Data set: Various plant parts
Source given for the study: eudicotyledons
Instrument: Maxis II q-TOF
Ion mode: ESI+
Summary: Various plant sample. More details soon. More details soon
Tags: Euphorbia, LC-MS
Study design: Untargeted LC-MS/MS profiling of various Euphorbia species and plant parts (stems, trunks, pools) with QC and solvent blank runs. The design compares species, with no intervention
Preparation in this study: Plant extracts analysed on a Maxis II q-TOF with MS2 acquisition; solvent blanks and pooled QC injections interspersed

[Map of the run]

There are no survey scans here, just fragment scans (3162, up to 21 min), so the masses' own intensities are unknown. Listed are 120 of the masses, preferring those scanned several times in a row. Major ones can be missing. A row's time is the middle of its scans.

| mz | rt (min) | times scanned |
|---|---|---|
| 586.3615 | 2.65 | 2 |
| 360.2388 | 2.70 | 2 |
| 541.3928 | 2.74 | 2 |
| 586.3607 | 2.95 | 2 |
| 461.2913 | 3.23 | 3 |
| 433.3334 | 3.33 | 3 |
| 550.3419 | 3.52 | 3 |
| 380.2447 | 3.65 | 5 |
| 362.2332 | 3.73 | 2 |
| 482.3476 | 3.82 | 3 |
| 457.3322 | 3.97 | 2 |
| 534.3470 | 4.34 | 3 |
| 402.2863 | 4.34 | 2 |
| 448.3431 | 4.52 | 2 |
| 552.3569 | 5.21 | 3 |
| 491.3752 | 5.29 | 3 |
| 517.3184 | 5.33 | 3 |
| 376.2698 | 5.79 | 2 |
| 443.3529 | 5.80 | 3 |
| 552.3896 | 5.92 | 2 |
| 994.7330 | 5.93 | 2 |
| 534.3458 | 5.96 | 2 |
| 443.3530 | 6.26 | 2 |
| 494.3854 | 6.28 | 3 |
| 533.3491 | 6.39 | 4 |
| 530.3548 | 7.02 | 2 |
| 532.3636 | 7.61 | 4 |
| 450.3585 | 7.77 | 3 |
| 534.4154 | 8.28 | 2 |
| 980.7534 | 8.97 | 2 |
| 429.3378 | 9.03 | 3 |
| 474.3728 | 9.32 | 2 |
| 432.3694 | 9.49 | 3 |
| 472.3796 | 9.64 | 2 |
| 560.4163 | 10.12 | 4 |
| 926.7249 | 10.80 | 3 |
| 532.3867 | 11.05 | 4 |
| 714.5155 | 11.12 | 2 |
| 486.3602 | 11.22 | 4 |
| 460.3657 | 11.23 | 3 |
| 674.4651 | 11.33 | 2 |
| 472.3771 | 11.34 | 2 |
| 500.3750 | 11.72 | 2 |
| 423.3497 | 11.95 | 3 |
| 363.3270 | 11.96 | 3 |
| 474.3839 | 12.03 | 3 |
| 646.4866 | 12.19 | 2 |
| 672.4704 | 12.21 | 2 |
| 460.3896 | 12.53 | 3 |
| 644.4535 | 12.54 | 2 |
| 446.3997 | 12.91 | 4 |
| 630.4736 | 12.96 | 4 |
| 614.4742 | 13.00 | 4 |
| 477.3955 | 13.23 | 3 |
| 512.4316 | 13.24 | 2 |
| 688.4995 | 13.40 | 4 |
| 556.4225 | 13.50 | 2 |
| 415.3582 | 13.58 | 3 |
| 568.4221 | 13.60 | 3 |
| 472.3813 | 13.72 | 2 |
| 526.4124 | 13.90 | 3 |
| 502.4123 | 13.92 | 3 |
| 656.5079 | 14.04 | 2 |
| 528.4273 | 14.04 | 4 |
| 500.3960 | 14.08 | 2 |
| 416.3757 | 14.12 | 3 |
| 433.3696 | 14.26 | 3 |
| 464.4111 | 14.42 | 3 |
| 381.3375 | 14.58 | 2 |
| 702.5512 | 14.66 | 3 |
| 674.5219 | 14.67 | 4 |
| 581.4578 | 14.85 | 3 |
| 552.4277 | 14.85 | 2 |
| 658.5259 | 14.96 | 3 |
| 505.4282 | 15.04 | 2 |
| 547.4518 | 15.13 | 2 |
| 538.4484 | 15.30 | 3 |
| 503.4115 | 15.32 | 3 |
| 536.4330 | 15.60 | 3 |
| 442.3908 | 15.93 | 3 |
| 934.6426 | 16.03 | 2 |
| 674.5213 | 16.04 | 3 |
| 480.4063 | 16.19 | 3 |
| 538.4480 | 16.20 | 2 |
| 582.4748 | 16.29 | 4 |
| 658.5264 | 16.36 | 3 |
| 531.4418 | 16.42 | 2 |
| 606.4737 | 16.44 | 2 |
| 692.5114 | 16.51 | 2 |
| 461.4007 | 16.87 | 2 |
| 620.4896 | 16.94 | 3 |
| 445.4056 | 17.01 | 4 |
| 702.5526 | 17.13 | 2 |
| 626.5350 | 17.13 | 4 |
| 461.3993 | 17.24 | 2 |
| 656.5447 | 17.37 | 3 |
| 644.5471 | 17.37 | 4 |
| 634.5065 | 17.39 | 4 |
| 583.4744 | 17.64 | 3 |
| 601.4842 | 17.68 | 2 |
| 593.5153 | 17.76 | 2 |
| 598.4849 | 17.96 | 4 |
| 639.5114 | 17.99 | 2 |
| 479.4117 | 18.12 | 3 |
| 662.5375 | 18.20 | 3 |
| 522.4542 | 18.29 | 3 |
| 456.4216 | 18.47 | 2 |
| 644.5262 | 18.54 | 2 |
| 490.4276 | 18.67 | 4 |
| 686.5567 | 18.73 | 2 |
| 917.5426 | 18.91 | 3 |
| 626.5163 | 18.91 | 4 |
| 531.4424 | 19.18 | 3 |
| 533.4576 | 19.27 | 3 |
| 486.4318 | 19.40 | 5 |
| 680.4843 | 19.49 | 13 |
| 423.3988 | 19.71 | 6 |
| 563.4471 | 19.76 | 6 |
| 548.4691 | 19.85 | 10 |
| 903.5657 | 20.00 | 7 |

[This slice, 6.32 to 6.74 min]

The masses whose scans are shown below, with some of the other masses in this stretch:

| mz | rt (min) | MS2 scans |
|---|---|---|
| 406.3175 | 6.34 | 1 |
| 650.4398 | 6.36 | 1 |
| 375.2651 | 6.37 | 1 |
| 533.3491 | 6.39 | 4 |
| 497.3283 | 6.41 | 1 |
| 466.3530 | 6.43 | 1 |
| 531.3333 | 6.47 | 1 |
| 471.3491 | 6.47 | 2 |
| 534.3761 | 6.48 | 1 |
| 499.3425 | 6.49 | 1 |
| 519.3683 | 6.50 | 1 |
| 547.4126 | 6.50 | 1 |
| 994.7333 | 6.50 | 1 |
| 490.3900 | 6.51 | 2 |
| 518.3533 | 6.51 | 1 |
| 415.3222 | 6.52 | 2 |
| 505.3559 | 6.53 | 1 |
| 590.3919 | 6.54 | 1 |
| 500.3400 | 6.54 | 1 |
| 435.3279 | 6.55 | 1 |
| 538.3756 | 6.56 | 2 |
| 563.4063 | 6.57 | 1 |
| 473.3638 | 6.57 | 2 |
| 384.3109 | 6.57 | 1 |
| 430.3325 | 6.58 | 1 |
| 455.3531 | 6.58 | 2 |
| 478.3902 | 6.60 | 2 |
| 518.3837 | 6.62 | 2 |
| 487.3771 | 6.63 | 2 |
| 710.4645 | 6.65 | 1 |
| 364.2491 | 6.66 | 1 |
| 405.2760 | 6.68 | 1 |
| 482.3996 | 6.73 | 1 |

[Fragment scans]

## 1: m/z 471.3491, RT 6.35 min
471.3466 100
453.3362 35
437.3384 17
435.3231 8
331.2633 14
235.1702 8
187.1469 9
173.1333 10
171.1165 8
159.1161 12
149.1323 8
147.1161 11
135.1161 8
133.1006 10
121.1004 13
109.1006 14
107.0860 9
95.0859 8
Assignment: Composition C30H47O4+; not identified further.
Fragment ions:
  95.0859 C7H11+
  107.0860 C8H11+
  109.1006 C8H13+
  171.1165 C13H15+
  173.1333 C13H17+
  235.1702 C15H23O2+
  331.2633 C22H35O2+
  453.3362 C30H45O3+ loss of H2O
  471.3466 C30H47O4+ precursor

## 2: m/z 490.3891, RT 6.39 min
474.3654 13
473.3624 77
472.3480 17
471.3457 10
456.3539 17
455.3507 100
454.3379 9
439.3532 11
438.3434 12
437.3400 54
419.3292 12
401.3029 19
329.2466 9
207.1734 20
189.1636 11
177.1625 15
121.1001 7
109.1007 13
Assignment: Ion C30H52NO4+, likely [M+NH4]+ of C30H48O4; structure open. This scan alone may not settle the call.
Fragment ions:
  109.1007 C8H13+
  189.1636 C14H21+
  329.2466 C22H33O2+
  455.3507 C30H47O3+ loss of H2O + NH3
  473.3624 C30H49O4+ loss of NH3

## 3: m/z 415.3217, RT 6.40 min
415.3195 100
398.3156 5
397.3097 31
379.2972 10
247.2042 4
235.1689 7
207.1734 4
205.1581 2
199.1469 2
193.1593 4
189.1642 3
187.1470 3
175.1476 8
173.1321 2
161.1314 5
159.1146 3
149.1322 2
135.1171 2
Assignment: Ion C27H43O3+, likely [M+H]+ of C27H42O3; structure open.
Fragment ions:
  173.1321 C13H17+
  189.1642 C14H21+
  193.1593 C13H21O+
  205.1581 C14H21O+
  235.1689 C15H23O2+
  397.3097 C27H41O2+ loss of H2O
  415.3195 C27H43O3+ precursor

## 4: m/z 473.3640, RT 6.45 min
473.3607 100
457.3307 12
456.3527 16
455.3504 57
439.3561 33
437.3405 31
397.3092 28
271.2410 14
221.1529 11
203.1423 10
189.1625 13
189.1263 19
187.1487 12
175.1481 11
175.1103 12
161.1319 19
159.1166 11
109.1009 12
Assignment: Ion formula probably C30H49O4+. This scan alone may not settle the call.

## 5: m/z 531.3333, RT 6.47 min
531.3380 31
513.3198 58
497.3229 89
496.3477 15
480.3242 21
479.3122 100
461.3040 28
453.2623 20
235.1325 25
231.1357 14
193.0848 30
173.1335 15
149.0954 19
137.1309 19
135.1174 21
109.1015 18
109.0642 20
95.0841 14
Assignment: Ion formula probably C31H47O7+.

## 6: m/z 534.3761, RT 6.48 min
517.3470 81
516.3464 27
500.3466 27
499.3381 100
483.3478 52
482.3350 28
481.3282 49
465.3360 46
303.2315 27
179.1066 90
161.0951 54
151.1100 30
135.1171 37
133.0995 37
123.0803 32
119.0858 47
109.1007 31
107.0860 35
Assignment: Ion C31H52NO6+, likely [M+NH4]+ of C31H48O6; structure open.

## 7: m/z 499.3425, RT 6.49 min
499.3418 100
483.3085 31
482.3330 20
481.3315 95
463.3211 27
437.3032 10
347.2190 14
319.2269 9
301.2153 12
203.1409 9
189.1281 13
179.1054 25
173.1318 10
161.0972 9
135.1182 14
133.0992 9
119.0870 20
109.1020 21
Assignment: Composition C31H47O5+; not identified further. Possibly formed in the source.
Fragment ions:
  109.1020 C8H13+
  119.0870 C9H11+
  161.0972 C11H13O+
  189.1281 C13H17O+
  319.2269 C20H31O3+
  463.3211 C31H43O3+ loss of 2 H2O
  481.3315 C31H45O4+ loss of H2O
  499.3418 C31H47O5+ precursor

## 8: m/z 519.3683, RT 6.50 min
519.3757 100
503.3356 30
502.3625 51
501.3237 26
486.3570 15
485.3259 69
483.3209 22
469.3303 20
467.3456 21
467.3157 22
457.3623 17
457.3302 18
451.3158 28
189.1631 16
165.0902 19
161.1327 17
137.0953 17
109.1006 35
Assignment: No annotation.

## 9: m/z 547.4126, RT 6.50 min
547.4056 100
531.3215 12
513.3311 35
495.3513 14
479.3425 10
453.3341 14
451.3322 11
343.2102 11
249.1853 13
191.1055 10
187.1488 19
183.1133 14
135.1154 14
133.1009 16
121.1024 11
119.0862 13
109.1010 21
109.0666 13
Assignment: Low-mass fragments fit 119.0862 C9H11+, 109.1010 C8H13+.

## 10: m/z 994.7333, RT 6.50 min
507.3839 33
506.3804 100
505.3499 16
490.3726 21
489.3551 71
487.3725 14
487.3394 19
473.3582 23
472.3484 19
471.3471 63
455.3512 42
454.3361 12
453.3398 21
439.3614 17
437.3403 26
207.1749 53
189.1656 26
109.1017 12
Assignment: Low-mass fragments fit 109.1017 C8H13+.

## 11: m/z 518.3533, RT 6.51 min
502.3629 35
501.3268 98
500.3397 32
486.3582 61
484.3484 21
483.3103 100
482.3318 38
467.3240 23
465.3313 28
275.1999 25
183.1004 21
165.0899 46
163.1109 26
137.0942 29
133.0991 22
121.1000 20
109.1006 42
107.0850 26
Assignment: Mass differences fit NH3 to 501.3268, 2 H2O to 482.3318.

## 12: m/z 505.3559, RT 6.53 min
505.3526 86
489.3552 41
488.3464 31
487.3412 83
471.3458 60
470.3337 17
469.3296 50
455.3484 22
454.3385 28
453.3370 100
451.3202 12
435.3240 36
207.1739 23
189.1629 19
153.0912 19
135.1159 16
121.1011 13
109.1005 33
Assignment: Ion formula probably C30H49O6+. This ion alone may not settle the call.

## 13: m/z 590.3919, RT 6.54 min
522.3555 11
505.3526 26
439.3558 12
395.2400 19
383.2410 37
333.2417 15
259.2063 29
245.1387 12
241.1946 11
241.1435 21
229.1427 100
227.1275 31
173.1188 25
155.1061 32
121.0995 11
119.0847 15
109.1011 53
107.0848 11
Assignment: Low-mass fragments fit 173.1188 C9H17O3+, 109.1011 C8H13+.

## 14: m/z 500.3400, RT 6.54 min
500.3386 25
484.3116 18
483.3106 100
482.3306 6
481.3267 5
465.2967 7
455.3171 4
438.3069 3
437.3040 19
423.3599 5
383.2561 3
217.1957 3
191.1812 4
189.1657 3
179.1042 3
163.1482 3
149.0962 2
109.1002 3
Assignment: Ion formula probably C30H46NO5+.
Fragment ions:
  437.3040 C29H41O3+ loss of CH5NO2
  482.3306 C30H44NO4+ loss of H2O
  483.3106 C30H43O5+ loss of NH3
  500.3386 C30H46NO5+ precursor

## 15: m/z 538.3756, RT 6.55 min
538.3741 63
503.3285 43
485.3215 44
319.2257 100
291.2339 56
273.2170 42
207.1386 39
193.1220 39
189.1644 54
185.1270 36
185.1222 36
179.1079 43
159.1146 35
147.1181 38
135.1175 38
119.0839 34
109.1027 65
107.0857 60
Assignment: Ion formula probably C30H52NO7+. This scan alone may not settle the call.

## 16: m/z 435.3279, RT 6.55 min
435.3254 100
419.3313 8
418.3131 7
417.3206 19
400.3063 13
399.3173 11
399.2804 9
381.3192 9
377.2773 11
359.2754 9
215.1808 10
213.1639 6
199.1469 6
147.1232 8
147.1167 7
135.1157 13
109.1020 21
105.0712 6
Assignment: Ion formula probably C30H43O2+. Possibly formed in the source.

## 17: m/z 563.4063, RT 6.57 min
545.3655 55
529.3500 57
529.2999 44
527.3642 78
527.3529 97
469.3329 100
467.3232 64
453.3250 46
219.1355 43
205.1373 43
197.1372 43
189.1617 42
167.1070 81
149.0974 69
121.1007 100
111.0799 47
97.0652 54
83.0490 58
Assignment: Composition C32H55N2O6+; not identified further. This ion alone may not settle the call.
Fragment ions:
  83.0490 C5H7O+
  97.0652 C6H9O+
  111.0799 C7H11O+
  149.0974 C10H13O+
  167.1070 C10H15O2+
  189.1617 C9H21N2O2+
  219.1355 C9H19N2O4+
  467.3232 C26H45NO6+•
  469.3329 C30H45O4+
  527.3642 C32H49NO5+•

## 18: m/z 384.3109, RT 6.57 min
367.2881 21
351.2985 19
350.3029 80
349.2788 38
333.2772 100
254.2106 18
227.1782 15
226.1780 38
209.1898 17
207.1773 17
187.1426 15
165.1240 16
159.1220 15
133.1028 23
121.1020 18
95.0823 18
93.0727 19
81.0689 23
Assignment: Unknown.

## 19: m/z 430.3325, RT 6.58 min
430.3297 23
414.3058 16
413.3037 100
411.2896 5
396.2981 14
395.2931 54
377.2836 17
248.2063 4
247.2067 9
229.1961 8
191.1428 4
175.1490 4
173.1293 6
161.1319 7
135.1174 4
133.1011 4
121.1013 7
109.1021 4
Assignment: Ion formula probably C27H44NO3+. This ion alone may not settle the call.

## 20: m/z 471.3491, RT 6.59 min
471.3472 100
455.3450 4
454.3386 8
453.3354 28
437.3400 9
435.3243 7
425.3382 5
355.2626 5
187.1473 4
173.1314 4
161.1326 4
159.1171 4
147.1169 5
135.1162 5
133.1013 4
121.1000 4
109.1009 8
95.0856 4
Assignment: Ion C30H47O4+, likely [M+H]+ of C30H46O4; structure open.
Fragment ions:
  95.0856 C7H11+
  109.1009 C8H13+
  355.2626 C24H35O2+
  453.3354 C30H45O3+ loss of H2O
  471.3472 C30H47O4+ precursor

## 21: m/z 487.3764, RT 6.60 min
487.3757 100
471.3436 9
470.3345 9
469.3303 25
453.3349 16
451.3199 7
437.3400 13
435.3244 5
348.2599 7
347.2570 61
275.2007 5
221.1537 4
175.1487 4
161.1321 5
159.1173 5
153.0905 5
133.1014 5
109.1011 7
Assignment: Low-mass fragments fit 109.1011 C8H13+.

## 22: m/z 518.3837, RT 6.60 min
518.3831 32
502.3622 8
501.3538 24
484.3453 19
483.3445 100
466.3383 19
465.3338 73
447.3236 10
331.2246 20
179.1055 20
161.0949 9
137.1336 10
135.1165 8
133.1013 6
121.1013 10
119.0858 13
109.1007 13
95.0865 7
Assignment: Ion formula probably C31H52NO5+. This ion alone may not settle the call.

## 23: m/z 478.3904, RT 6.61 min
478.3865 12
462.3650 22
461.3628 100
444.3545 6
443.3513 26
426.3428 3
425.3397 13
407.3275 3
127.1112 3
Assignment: Ion formula probably C29H52NO4+. This scan alone may not settle the call.
Fragment ions:
  443.3513 C29H47O3+ loss of H2O + NH3
  461.3628 C29H49O4+ loss of NH3
  478.3865 C29H52NO4+ precursor

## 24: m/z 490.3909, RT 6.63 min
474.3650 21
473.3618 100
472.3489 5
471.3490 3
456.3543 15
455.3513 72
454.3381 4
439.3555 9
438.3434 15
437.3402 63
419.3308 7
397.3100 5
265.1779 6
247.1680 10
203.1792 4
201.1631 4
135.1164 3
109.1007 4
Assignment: Ion C30H52NO4+, likely [M+NH4]+ of C30H48O4; structure open.
Fragment ions:
  397.3100 C27H41O2+
  419.3308 C30H43O+
  437.3402 C30H45O2+ loss of 2 H2O + NH3
  455.3513 C30H47O3+ loss of H2O + NH3
  473.3618 C30H49O4+ loss of NH3

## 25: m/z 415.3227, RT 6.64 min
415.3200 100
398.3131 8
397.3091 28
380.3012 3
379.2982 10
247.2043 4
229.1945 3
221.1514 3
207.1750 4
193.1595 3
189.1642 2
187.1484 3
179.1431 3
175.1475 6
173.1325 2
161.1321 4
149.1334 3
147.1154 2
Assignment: Ion C27H43O3+, likely [M+H]+ of C27H42O3; structure open.
Fragment ions:
  173.1325 C13H17+
  179.1431 C12H19O+
  187.1484 C14H19+
  189.1642 C14H21+
  193.1595 C13H21O+
  207.1750 C14H23O+
  229.1945 C17H25+
  397.3091 C27H41O2+ loss of H2O
  415.3200 C27H43O3+ precursor

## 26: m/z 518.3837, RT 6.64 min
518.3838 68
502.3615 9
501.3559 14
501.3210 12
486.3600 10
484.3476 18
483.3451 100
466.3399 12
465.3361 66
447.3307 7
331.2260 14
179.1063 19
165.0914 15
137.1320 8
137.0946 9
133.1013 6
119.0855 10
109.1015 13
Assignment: Ion C31H52NO5+, likely [M+NH4]+ of C31H48O5; structure open.

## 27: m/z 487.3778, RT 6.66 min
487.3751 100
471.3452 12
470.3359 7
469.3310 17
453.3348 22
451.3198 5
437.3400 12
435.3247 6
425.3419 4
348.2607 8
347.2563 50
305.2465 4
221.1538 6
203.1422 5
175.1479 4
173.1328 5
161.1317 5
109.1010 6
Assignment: Low-mass fragments fit 173.1328 C13H17+, 109.1010 C8H13+.

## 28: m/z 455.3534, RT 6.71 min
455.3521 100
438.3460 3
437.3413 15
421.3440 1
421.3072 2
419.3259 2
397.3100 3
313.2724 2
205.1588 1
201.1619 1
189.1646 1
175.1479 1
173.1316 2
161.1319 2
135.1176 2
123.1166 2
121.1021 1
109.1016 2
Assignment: Ion C30H47O3+, likely [M+H]+ of C30H46O3; structure open.
Fragment ions:
  109.1016 C8H13+
  189.1646 C14H21+
  205.1588 C14H21O+
  397.3100 C27H41O2+ loss of C3H6O
  437.3413 C30H45O2+ loss of H2O
  455.3521 C30H47O3+ precursor

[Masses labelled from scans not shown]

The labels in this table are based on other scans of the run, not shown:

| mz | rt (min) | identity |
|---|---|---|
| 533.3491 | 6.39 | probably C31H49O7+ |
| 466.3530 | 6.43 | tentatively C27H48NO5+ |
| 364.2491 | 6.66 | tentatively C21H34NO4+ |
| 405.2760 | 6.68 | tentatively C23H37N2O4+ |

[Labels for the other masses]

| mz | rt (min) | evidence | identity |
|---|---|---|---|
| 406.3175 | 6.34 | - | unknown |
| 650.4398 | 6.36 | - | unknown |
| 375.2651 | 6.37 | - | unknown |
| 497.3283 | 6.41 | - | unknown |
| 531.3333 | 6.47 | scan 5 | tentatively C31H47O7+ |
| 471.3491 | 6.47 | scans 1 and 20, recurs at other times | probably C30H46O4 [M+H]+ (perhaps background, or a peak's tail) |
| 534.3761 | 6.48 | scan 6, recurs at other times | probably C31H48O6 [M+NH4]+ (perhaps background, or a peak's tail) |
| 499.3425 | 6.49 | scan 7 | probably C31H47O5+ |
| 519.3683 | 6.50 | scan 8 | unknown |
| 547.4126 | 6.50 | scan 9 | unknown |
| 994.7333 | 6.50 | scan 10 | unknown |
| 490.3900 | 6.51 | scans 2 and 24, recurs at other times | probably C30H48O4 [M+NH4]+ (perhaps background, or a peak's tail) |
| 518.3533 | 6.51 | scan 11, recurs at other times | unknown (perhaps background, or a peak's tail) |
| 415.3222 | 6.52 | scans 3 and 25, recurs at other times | probably C27H42O3 [M+H]+ (perhaps background, or a peak's tail) |
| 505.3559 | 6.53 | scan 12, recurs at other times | tentatively C30H49O6+ (perhaps background, or a peak's tail) |
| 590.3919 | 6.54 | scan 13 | unknown |
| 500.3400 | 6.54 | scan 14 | tentatively C30H46NO5+ |
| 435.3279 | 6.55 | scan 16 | tentatively C30H43O2+ |
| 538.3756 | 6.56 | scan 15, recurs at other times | tentatively C30H52NO7+ (perhaps background, or a peak's tail) |
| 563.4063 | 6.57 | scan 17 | probably C32H55N2O6+ |
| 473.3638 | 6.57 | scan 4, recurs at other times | tentatively C30H49O4+ (perhaps background, or a peak's tail) |
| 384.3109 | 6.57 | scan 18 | unknown |
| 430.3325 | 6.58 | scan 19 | tentatively C27H44NO3+ |
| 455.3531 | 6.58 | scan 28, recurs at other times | probably C30H46O3 [M+H]+ (perhaps background, or a peak's tail) |
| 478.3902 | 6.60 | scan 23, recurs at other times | tentatively C29H52NO4+ (perhaps background, or a peak's tail) |
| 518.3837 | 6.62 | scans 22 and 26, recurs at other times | probably C31H48O5 [M+NH4]+ (perhaps background, or a peak's tail) |
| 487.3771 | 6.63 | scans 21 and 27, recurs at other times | unknown (perhaps background, or a peak's tail) |
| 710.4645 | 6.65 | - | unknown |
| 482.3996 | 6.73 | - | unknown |